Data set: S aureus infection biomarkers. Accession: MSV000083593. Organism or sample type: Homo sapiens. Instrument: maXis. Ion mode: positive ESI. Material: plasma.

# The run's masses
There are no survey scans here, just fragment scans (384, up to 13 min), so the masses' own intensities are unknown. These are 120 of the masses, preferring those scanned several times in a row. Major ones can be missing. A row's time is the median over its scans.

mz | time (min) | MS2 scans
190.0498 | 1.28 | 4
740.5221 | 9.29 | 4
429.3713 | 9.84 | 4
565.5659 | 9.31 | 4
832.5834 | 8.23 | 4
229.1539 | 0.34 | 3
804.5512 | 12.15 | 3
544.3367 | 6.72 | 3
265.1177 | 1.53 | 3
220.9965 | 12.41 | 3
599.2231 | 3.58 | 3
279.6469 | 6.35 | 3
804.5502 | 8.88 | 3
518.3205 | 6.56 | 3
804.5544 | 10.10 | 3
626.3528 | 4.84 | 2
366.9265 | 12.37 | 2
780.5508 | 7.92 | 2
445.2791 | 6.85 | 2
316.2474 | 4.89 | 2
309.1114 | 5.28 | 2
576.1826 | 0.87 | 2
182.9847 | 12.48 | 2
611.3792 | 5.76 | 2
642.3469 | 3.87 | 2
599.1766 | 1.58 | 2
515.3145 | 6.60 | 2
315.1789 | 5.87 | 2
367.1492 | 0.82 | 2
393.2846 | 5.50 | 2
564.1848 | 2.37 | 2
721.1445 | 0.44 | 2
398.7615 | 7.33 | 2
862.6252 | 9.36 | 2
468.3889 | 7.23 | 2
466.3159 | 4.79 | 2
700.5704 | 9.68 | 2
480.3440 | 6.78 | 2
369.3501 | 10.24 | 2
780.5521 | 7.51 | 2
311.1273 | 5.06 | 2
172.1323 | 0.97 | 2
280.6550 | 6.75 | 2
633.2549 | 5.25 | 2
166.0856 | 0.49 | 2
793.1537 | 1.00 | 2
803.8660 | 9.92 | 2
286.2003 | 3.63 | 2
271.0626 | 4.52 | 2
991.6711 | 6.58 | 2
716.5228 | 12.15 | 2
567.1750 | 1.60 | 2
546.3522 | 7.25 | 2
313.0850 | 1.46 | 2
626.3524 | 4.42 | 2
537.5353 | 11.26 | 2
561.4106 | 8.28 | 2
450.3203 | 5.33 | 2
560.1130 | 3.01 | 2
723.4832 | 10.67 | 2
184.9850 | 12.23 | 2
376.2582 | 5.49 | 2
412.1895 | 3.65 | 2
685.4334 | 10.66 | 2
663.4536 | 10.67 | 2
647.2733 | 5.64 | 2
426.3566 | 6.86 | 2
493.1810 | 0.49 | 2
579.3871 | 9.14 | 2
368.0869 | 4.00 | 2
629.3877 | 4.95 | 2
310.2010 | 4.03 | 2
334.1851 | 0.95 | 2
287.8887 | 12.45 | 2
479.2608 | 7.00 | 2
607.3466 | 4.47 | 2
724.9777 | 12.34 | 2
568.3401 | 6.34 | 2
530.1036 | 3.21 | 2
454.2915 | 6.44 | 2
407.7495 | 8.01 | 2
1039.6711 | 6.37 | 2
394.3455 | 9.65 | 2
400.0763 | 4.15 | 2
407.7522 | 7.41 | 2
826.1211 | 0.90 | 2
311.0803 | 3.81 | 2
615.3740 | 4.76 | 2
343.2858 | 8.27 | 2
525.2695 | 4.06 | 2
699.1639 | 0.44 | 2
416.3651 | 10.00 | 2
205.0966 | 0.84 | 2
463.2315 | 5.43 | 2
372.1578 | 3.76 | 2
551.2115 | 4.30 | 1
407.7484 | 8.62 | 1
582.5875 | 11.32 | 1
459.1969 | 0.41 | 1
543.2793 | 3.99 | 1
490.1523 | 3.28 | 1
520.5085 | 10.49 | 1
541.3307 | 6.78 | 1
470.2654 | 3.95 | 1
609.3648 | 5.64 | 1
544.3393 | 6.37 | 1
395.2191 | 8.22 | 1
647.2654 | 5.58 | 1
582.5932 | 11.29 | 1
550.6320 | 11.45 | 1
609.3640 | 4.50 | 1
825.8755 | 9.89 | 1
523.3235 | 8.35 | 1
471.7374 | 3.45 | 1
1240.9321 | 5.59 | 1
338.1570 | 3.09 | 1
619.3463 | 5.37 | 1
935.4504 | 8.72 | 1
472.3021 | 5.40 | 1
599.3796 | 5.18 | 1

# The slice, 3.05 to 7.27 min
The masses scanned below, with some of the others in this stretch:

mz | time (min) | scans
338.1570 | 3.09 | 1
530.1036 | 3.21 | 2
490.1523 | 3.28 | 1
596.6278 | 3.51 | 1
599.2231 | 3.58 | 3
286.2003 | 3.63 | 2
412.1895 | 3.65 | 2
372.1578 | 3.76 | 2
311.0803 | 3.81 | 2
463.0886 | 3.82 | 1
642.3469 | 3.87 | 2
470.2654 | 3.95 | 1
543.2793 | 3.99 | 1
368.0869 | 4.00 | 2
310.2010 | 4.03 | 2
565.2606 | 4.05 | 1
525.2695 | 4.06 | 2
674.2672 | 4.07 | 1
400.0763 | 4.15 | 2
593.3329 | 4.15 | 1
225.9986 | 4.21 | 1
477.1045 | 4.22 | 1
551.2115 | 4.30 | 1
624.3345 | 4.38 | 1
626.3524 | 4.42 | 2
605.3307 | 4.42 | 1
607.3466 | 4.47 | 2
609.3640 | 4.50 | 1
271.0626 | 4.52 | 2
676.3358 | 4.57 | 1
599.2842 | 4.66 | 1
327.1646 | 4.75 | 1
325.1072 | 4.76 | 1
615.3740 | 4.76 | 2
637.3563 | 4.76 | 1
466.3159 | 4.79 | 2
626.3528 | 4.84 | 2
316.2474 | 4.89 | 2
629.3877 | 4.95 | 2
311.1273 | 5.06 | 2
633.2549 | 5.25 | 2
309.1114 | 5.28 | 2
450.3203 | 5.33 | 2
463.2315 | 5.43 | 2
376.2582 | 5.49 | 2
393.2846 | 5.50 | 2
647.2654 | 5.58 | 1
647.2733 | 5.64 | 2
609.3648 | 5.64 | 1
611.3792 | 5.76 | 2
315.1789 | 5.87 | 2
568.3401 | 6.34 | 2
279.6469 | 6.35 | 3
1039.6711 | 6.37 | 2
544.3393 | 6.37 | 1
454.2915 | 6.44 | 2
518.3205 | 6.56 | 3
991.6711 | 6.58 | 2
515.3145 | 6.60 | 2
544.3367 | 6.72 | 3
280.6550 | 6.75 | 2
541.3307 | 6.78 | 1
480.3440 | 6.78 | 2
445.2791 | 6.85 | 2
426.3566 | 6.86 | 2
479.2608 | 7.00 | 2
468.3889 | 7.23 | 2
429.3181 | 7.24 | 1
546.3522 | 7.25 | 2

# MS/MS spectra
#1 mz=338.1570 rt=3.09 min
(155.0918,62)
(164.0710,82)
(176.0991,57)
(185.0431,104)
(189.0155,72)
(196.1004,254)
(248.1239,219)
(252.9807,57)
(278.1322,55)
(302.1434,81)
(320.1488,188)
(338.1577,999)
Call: Ion formula C15H25NNaO6+; adduct and structure open. A better scan would help confirm this.

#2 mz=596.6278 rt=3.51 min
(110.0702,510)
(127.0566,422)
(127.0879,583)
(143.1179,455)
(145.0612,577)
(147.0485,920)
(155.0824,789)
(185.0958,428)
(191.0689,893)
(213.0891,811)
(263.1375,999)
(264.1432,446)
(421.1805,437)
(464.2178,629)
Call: Low-mass fragments fit 143.1179 C7H15N2O+, 110.0702 C5H8N3+.

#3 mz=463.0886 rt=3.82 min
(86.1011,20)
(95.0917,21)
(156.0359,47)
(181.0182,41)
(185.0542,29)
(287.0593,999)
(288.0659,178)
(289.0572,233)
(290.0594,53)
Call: Likely formula C21H19ClN2O8 ([M+H]+, ion C21H20ClN2O8+). Estimated probability 0.76.
Fragment ions:
289.0572 = C11H14ClN2O5+
288.0659 = C15H13ClN2O2+•
287.0593 = C20H12Cl+
Possible structures for C21H19ClN2O8 [M+H]+ (probability):
Oxazepam glucuronide, O=C1Nc2ccc(Cl)cc2C(c2ccccc2)=NC1OC1OC(C(=O)O)C(O)C(O)C1O (0.26)
other (0.74)

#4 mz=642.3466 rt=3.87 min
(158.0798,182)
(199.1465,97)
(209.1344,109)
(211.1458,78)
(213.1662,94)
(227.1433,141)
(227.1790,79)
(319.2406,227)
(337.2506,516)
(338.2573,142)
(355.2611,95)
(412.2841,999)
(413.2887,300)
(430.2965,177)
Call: [M+H]+ of C32H51NO12; a weak lead is CC(CCC(=O)NCC(=O)O)C1CCC2C3C(O)CC4CC(OC5OC(C(=O)O)C(O)C(O)C5O)CCC4(C)C3CC(O)C12C or something close to it. Estimated probability 0.52. Class: Steroids and steroid derivatives.
Fragment ions:
412.2841 = C26H38NO3+
355.2611 = C24H35O2+
338.2573 = C24H34O+•
337.2506 = C24H33O+
319.2406 = C24H31+
227.1790 = C17H23+
227.1433 = C16H19O+
211.1458 = C16H19+
199.1465 = C15H19+
158.0798 = C7H12NO3+
Possible structures for C32H51NO12 [M+H]+ (probability):
CC(CCC(=O)NCC(=O)O)C1CCC2C3C(O)CC4CC(OC5OC(C(=O)O)C(O)C(O)C5O)CCC4(C)C3CC(O)C12C (0.23)
CC(CCC(=O)NCC(=O)O)C1CCC2C3C(O)CC4CC(O)CCC4(C)C3CC(OC3OC(C(=O)O)C(O)C(O)C3O)C12C (in silico) (0.04)
CC(CCC(=O)NCC(=O)O)C1CCC2C3CCC4CC(OC5OC(C(=O)O)C(O)C(O)C5O)CC(O)C4(C)C3CC(O)C12C (0.04)
other (0.69)

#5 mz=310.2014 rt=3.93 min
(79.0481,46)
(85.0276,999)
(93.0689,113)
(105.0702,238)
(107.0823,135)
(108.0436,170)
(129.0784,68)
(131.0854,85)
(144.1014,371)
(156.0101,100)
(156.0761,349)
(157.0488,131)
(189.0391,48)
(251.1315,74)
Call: Tentatively the lipid CAR 10:3 (C17H27NO4, [M+H]+). Estimated probability 0.57.
Fragment ions:
157.0488 = C7H9O4+
144.1014 = C7H14NO2+
131.0854 = C10H11+
108.0436 = C6H6NO+
105.0702 = C8H9+
93.0689 = C7H9+
85.0276 = C4H5O2+

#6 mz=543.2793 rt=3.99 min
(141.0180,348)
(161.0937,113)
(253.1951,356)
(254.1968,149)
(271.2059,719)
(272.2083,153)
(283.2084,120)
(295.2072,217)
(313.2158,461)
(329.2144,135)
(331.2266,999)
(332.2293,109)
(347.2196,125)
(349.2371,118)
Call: Likely formula C27H42O11 ([M+H]+, ion C27H43O11+). Estimated probability 0.92.
Fragment ions:
349.2371 = C21H33O4+
347.2196 = C21H31O4+
331.2266 = C21H31O3+
313.2158 = C21H29O2+
271.2059 = C19H27O+
253.1951 = C19H25+
141.0180 = C6H5O4+
Possible structures for C27H42O11 [M+H]+ (probability):
CC12CCC(OC3OC(C(=O)O)C(O)C(O)C3O)CC1CCC1C2C(=O)CC2(C)C1CCC2(O)C(O)CO (0.23)
Cortolone-3-glucuronide, CC12CC(OC3OC(C(=O)O)C(O)C(O)C3O)CCC1CCC1C2C(=O)CC2(C)C1CCC2(O)C(O)CO (0.13)
CC12CCC(O)CC1CCC1C2C(O)CC2(C)C1CCC2(O)C(=O)COC1OC(C(=O)O)C(O)C(O)C1O (0.05)
other (0.59)

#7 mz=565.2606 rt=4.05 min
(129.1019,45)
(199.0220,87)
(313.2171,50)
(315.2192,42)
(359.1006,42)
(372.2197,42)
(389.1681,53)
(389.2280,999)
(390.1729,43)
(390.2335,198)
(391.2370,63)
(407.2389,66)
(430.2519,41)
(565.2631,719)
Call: Elutes with scan 6, and the two masses fit one molecule, C27H42O11, as [M+H]+ there and [M+Na]+ here. So this ion is probably C27H42NaO11+.
Fragment ions:
565.2631 = precursor
389.2280 = C21H34NaO5+
199.0220 = C8H7O6+
Possible structures for C27H42O11 [M+Na]+ (probability):
Cortolone-3-glucuronide, CC12CC(OC3OC(C(=O)O)C(O)C(O)C3O)CCC1CCC1C2C(=O)CC2(C)C1CCC2(O)C(O)CO (0.19)
CC12CCC(O)CC1CCC1C2C(O)CC2(C)C1CCC2(O)C(=O)COC1OC(C(=O)O)C(O)C(O)C1O (0.10)
CC12CCC(OC3OC(C(=O)O)C(O)C(O)C3O)CC1CCC1C2C(O)CC2(C)C1CCC2(O)C(=O)CO (0.07)
CC12CC(=O)C(OC3OC(C(=O)O)C(O)C(O)C3O)CC1CCC1C2C(O)CC2(C)C1CCC2(O)CCO (0.05)
other (0.59)

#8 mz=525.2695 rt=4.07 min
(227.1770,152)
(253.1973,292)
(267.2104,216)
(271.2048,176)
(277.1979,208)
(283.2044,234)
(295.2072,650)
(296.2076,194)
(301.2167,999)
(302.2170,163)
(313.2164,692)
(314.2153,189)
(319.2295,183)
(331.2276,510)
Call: Comes out with scan 6, and together they fit one molecule, C27H42O11, as [M+H]+ there and [M+H-H2O]+ here. The ion is then C27H41O10+.

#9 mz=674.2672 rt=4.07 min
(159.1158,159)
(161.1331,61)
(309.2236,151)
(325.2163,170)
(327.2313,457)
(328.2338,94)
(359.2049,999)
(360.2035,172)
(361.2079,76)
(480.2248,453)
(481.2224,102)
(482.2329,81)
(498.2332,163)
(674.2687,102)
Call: Precursor loses C6H8O6 to 498.2332. Low-mass fragments fit 159.1158 C12H15+.

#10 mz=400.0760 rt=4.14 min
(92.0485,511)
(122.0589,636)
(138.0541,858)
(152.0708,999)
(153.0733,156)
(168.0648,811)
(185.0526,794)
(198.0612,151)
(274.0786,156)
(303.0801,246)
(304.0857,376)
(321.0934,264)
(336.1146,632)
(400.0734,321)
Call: [M+H]+ of C16H15F2N3O5S, probably COc1ccnc(CS(=O)(=O)c2nc3ccc(OC(F)F)cc3[nH]2)c1OC. Estimated probability 0.80.
Fragment ions:
400.0734 = precursor
336.1146 = C16H16F2N3O3+ (loss of O2S)
321.0934 = C15H16FN3O2S+•
185.0526 = C8H10FN2S+
138.0541 = C7H8NO2+ (piece *c1nccc(OC)c1OC)
122.0589 = C7H8NO+
92.0485 = C6H6N+
Possible structures for C16H15F2N3O5S [M+H]+ (probability):
COc1ccnc(CS(=O)(=O)c2nc3ccc(OC(F)F)cc3[nH]2)c1OC (0.80)
other (0.20)

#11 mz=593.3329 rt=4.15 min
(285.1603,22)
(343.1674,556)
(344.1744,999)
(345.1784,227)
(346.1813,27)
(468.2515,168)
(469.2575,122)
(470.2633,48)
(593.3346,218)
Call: Likely formula C33H44N4O6 ([M+H]+, ion C33H45N4O6+). Estimated probability 0.74.
Fragment ions:
593.3346 = precursor
469.2575 = C28H37O6+
468.2515 = C31H34NO3+
344.1744 = C22H22N3O+
343.1674 = C24H23O2+
Possible structures for C33H44N4O6 [M+H]+ (probability):
CCC1=C(C)C(Cc2[nH]c(C=C3N=C(CC4NC(=O)C(C)C4CC)C(C)=C3CCC(=O)O)c(CCC(=O)O)c2C)NC1=O (in silico) (0.16)
other (0.84)

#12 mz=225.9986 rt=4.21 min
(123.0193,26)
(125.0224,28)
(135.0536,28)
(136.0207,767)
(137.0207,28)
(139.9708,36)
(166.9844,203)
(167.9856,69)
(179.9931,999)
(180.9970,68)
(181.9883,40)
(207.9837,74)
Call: [M+H]+ of C9H7NO2S2, probably 2-(1,3-benzothiazol-2-ylsulfanyl)acetic acid, O=C(O)CSc1nc2ccccc2s1. Estimated probability 0.74.
Fragment ions:
179.9931 = C8H6NS2+ (loss of CH2O2)
166.9844 = C7H5NS2+•
136.0207 = C7H6NS+ (piece *c1nc2ccccc2s1)
Possible structures for C9H7NO2S2 [M+H]+ (probability):
2-(1,3-benzothiazol-2-ylsulfanyl)acetic acid, O=C(O)CSc1nc2ccccc2s1 (0.74)
other (0.26)

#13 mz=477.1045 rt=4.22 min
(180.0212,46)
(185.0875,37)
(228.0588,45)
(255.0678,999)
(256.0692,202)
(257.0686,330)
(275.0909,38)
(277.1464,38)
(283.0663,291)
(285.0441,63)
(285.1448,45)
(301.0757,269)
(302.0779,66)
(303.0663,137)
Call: [M+H]+ of C22H21ClN2O8; probably CN1C(=O)C(OC2OC(C(=O)O)C(O)C(O)C2O)N=C(c2ccccc2)c2cc(Cl)ccc21 or a near isomer. Estimated probability 0.71.
Fragment ions:
303.0663 = C19H12ClN2+
301.0757 = C21H14Cl+
285.0441 = C20H10Cl+
255.0678 = C15H12ClN2+
180.0212 = C9H7ClNO+

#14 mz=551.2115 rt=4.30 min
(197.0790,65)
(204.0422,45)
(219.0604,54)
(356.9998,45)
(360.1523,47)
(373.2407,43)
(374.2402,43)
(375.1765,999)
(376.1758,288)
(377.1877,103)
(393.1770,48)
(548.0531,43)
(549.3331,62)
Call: Tentative composition C25H36NaO12+. A better scan would help confirm this. Estimated probability 0.70.
Fragment ions:
375.1765 = C19H28NaO6+
219.0604 = C10H12NaO4+
197.0790 = C10H13O4+

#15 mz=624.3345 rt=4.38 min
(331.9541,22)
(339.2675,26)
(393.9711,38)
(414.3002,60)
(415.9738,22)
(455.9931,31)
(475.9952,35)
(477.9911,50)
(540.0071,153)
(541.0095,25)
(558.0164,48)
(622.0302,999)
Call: Tentative composition C33H46N5O7+. Another ion of the same compound would help confirm this. Much of the strong signal is not assigned to this ion.

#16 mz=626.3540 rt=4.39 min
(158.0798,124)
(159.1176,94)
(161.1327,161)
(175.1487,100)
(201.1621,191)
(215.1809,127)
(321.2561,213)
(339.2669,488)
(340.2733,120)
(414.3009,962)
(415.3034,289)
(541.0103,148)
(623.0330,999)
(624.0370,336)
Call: Likely formula C32H51NO11 ([M+H]+, ion C32H52NO11+).

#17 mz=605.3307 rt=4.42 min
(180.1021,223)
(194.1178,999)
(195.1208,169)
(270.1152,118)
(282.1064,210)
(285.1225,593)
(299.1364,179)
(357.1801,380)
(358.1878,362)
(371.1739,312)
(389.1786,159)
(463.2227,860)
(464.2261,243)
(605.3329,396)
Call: Likely formula C34H44N4O6 ([M+H]+, ion C34H45N4O6+). A better scan would help confirm this. Estimated probability 0.73.
Fragment ions:
605.3329 = precursor
389.1786 = C19H25N4O5+
371.1739 = C24H23N2O2+
358.1878 = C23H24N3O+
357.1801 = C20H25N2O4+
299.1364 = C17H19N2O3+
285.1225 = C16H17N2O3+
282.1064 = C12H16N3O5+
270.1152 = C19H14N2+•
194.1178 = C11H16NO2+
180.1021 = C10H14NO2+

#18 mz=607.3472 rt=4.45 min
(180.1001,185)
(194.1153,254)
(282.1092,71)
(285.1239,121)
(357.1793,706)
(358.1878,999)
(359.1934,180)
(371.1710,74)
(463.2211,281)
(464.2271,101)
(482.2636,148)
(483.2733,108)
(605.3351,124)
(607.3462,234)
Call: Tentative composition C34H47N4O6+. Estimated probability 0.69.
Fragment ions:
607.3462 = precursor
483.2733 = C29H39O6+
358.1878 = C23H24N3O+
357.1793 = C20H25N2O4+
180.1001 = C10H14NO2+
Possible structures for C34H46N4O6 [M+H]+ (probability):
CCC1=C(C)C(Cc2[nH]c(C=C3N=C(CC4NC(=O)C(C)C4CC)C(C)=C3CCC(=O)O)c(CCC(=O)OC)c2C)NC1=O (in silico) (0.14)
CCC1=C(C)C(Cc2[nH]c(C=C3N=C(CC4NC(=O)C(C)C4CC)C(C)=C3CCC(=O)OC)c(CCC(=O)O)c2C)NC1=O (in silico) (0.03)
other (0.83)

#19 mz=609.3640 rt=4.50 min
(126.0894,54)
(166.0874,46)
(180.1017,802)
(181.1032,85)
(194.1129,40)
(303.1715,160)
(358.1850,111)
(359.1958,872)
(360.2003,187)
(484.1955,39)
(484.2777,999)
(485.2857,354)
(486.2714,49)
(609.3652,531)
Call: Tentative composition C34H49N4O6+. A better scan would help confirm this. Estimated probability 0.71.
Fragment ions:
609.3652 = precursor
485.2857 = C29H41O6+
484.2777 = C27H38N3O5+
359.1958 = C20H27N2O4+
303.1715 = C22H23O+
180.1017 = C10H14NO2+
Possible structures for C34H48N4O6 [M+H]+ (probability):
CCC1C(=O)NC(C(C)C2=NC(=Cc3[nH]c(CC4NC(=O)C(C)C4CC)c(C)c3CCC(=O)O)C(CCC(=O)O)=C2C)C1C (0.10)
other (0.90)

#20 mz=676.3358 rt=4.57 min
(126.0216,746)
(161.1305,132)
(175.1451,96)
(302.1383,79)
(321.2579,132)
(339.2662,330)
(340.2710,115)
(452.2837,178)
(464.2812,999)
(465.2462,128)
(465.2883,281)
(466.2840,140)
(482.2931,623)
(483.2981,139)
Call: Likely formula C32H53NO12S ([M+H]+, ion C32H54NO12S+). Estimated probability 0.81.
Fragment ions:
452.2837 = C21H42NO9+
339.2662 = C24H35O+
161.1305 = C12H17+
126.0216 = C2H8NO3S+
Possible structures for C32H53NO12S [M+H]+ (probability):
CC(CCC(=O)NCCS(=O)(=O)O)C1CCC2C3CCC4CC(OC5OC(C(=O)O)C(O)C(O)C5O)CCC4(CO)C3CCC12C (in silico) (0.05)
CC(CCC(=O)NCCS(=O)(=O)O)C1CCC2C3C(OC4OC(C(=O)O)C(O)C(O)C4O)CC4CC(O)CCC4(C)C3CCC12C (in silico) (0.04)
CC(CCC(=O)NCCS(=O)(=O)O)C1CCC2C3CC(O)C4CC(OC5OC(C(=O)O)C(O)C(O)C5O)CCC4(C)C3CCC12C (0.03)
other (0.88)

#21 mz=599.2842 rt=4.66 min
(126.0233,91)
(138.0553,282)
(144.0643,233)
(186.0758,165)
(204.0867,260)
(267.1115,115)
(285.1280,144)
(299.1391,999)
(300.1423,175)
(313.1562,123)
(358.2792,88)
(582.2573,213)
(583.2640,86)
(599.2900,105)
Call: [M+H]+ of C34H38N4O6; a weak lead is C=CC1=C(C)C(=Cc2[nH]c(Cc3[nH]c(C=C4NC(=O)C(C)=C4C=C)c(C)c3CCC(=O)O)c(CCC(=O)OC)c2C)NC1=O or something close to it. A better scan would help confirm this. Estimated probability 0.50.
Fragment ions:
599.2900 = precursor
582.2573 = C34H36N3O6+ (loss of NH3)
313.1562 = C23H21O+
299.1391 = C17H19N2O3+
267.1115 = C16H15N2O2+
204.0867 = C8H14NO5+
186.0758 = C8H12NO4+
144.0643 = C6H10NO3+

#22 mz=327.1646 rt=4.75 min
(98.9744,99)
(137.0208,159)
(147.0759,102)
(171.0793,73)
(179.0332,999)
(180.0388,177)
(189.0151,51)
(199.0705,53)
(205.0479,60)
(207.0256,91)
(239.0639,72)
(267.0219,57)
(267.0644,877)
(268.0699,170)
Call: Likely metal adduct ion. Estimated probability 0.52.

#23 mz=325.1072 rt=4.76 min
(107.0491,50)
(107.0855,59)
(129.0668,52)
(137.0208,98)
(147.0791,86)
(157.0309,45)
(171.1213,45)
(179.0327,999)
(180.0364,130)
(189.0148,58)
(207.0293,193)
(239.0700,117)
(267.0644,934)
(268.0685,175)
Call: Low-mass fragments fit 107.0855 C8H11+.

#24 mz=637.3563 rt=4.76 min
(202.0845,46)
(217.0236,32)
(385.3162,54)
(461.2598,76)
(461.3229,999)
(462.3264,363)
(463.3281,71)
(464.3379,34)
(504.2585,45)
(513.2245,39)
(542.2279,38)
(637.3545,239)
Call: Tentative composition C32H54NaO11+. A better scan would help confirm this. Estimated probability 0.79.

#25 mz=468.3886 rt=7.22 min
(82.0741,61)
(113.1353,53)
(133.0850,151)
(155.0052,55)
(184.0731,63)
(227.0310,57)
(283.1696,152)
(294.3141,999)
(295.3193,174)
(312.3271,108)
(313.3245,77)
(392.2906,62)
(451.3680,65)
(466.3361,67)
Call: Tentative composition C24H54NO7+.

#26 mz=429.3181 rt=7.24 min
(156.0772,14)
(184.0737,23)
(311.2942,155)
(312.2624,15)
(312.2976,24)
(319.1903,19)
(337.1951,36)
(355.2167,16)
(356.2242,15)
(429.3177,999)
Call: Tentative formulas, best first: C24H45O6+, score 0.09.

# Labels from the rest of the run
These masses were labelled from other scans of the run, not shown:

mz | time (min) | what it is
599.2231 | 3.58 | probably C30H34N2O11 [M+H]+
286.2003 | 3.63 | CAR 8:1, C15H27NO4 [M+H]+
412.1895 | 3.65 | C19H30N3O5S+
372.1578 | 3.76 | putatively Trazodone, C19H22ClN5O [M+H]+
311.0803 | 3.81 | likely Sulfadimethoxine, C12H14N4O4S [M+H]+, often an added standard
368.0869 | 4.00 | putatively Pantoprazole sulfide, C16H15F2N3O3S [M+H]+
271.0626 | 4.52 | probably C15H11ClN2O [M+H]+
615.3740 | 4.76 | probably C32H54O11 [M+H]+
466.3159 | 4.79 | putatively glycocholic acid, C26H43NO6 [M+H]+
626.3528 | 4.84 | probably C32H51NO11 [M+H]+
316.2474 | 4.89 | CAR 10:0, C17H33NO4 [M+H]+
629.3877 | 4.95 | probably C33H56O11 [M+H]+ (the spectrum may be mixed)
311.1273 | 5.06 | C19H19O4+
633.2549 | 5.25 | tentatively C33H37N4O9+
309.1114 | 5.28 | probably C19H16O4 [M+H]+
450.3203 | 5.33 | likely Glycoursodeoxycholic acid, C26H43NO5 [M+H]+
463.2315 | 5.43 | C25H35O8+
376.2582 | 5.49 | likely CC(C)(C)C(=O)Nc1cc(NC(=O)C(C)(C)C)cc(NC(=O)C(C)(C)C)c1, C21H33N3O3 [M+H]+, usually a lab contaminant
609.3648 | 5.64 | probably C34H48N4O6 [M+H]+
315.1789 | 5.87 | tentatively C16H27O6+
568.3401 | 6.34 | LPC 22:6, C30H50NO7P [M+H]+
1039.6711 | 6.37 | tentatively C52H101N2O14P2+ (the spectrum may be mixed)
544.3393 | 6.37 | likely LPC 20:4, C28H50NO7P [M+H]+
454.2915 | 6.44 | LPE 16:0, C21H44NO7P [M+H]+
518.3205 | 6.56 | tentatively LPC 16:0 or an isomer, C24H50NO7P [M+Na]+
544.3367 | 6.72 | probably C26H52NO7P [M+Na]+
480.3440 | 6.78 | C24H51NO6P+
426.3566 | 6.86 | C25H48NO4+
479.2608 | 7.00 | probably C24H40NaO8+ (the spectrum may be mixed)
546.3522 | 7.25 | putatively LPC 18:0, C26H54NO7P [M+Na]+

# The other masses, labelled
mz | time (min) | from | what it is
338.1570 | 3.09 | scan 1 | probably C15H25NNaO6+
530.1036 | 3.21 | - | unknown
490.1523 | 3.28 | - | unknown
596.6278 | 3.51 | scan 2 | unknown
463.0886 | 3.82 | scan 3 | probably C21H19ClN2O8 [M+H]+
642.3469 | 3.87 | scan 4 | tentatively CC(CCC(=O)NCC(=O)O)C1CCC2C3C(O)CC4CC(OC5OC(C(=O)O)C(O)C(O)C5O)CCC4(C)C3CC(O)C12C or an isomer, C32H51NO12 [M+H]+
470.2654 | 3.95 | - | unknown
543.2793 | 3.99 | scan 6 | probably C27H42O11 [M+H]+
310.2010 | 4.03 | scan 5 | tentatively CAR 10:3, C17H27NO4 [M+H]+
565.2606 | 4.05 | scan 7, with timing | probably [M+Na]+ of the molecule that gives 543.2793 (C27H42O11)
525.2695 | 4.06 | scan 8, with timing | probably [M+H-H2O]+ of the molecule that gives 543.2793 (C27H42O11)
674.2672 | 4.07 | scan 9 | unknown
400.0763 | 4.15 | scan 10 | likely COc1ccnc(CS(=O)(=O)c2nc3ccc(OC(F)F)cc3[nH]2)c1OC, C16H15F2N3O5S [M+H]+
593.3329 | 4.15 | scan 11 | probably C33H44N4O6 [M+H]+
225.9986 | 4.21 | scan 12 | likely 2-(1,3-benzothiazol-2-ylsulfanyl)acetic acid, C9H7NO2S2 [M+H]+, usually a lab contaminant
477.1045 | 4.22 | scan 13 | likely CN1C(=O)C(OC2OC(C(=O)O)C(O)C(O)C2O)N=C(c2ccccc2)c2cc(Cl)ccc21 or an isomer, C22H21ClN2O8 [M+H]+
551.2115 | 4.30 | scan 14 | tentatively C25H36NaO12+
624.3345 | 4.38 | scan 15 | tentatively C33H46N5O7+ (the spectrum may be mixed)
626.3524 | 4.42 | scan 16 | probably C32H51NO11 [M+H]+
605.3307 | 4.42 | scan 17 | probably C34H44N4O6 [M+H]+
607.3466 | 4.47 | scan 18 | tentatively C34H47N4O6+
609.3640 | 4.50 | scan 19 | tentatively C34H49N4O6+
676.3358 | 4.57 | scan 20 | probably C32H53NO12S [M+H]+
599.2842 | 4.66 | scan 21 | tentatively C=CC1=C(C)C(=Cc2[nH]c(Cc3[nH]c(C=C4NC(=O)C(C)=C4C=C)c(C)c3CCC(=O)O)c(CCC(=O)OC)c2C)NC1=O or an isomer, C34H38N4O6 [M+H]+
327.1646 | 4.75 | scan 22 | probably a metal adduct ion
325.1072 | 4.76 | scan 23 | unknown
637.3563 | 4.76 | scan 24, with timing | probably [M+Na]+ of the molecule that gives 615.3740 (C32H54O11)
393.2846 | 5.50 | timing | probably [M+NH4]+ of the molecule that gives 376.2582 (C21H33N3O3), usually a lab contaminant
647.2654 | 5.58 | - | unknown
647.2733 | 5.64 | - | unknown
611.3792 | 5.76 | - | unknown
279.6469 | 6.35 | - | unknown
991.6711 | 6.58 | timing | probably [2M+H]+ of the molecule that gives 518.3205 (tentatively LPC 16:0 or an isomer)
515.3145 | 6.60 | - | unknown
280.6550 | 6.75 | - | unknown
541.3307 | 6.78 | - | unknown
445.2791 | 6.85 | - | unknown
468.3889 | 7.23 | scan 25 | tentatively C24H54NO7+
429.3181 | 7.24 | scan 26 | unknown

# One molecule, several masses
- At 3.99 min, 3 masses probably come from one molecule, C27H42O11: 543.2793 [M+H]+, 565.2606 [M+Na]+ and 525.2695 [M+H-H2O]+.
- At 4.76 min, 2 masses probably come from one molecule, C32H54O11: 615.3740 [M+H]+ and 637.3563 [M+Na]+.
- At 5.49 min, 2 masses probably come from one molecule, likely CC(C)(C)C(=O)Nc1cc(NC(=O)C(C)(C)C)cc(NC(=O)C(C)(C)C)c1 (C21H33N3O3), usually a lab contaminant: 376.2582 [M+H]+ and 393.2846 [M+NH4]+.
- At 6.56 min, 2 masses probably come from one molecule, tentatively LPC 16:0 or an isomer (C24H50NO7P): 518.3205 [M+Na]+ and 991.6711 [2M+H]+.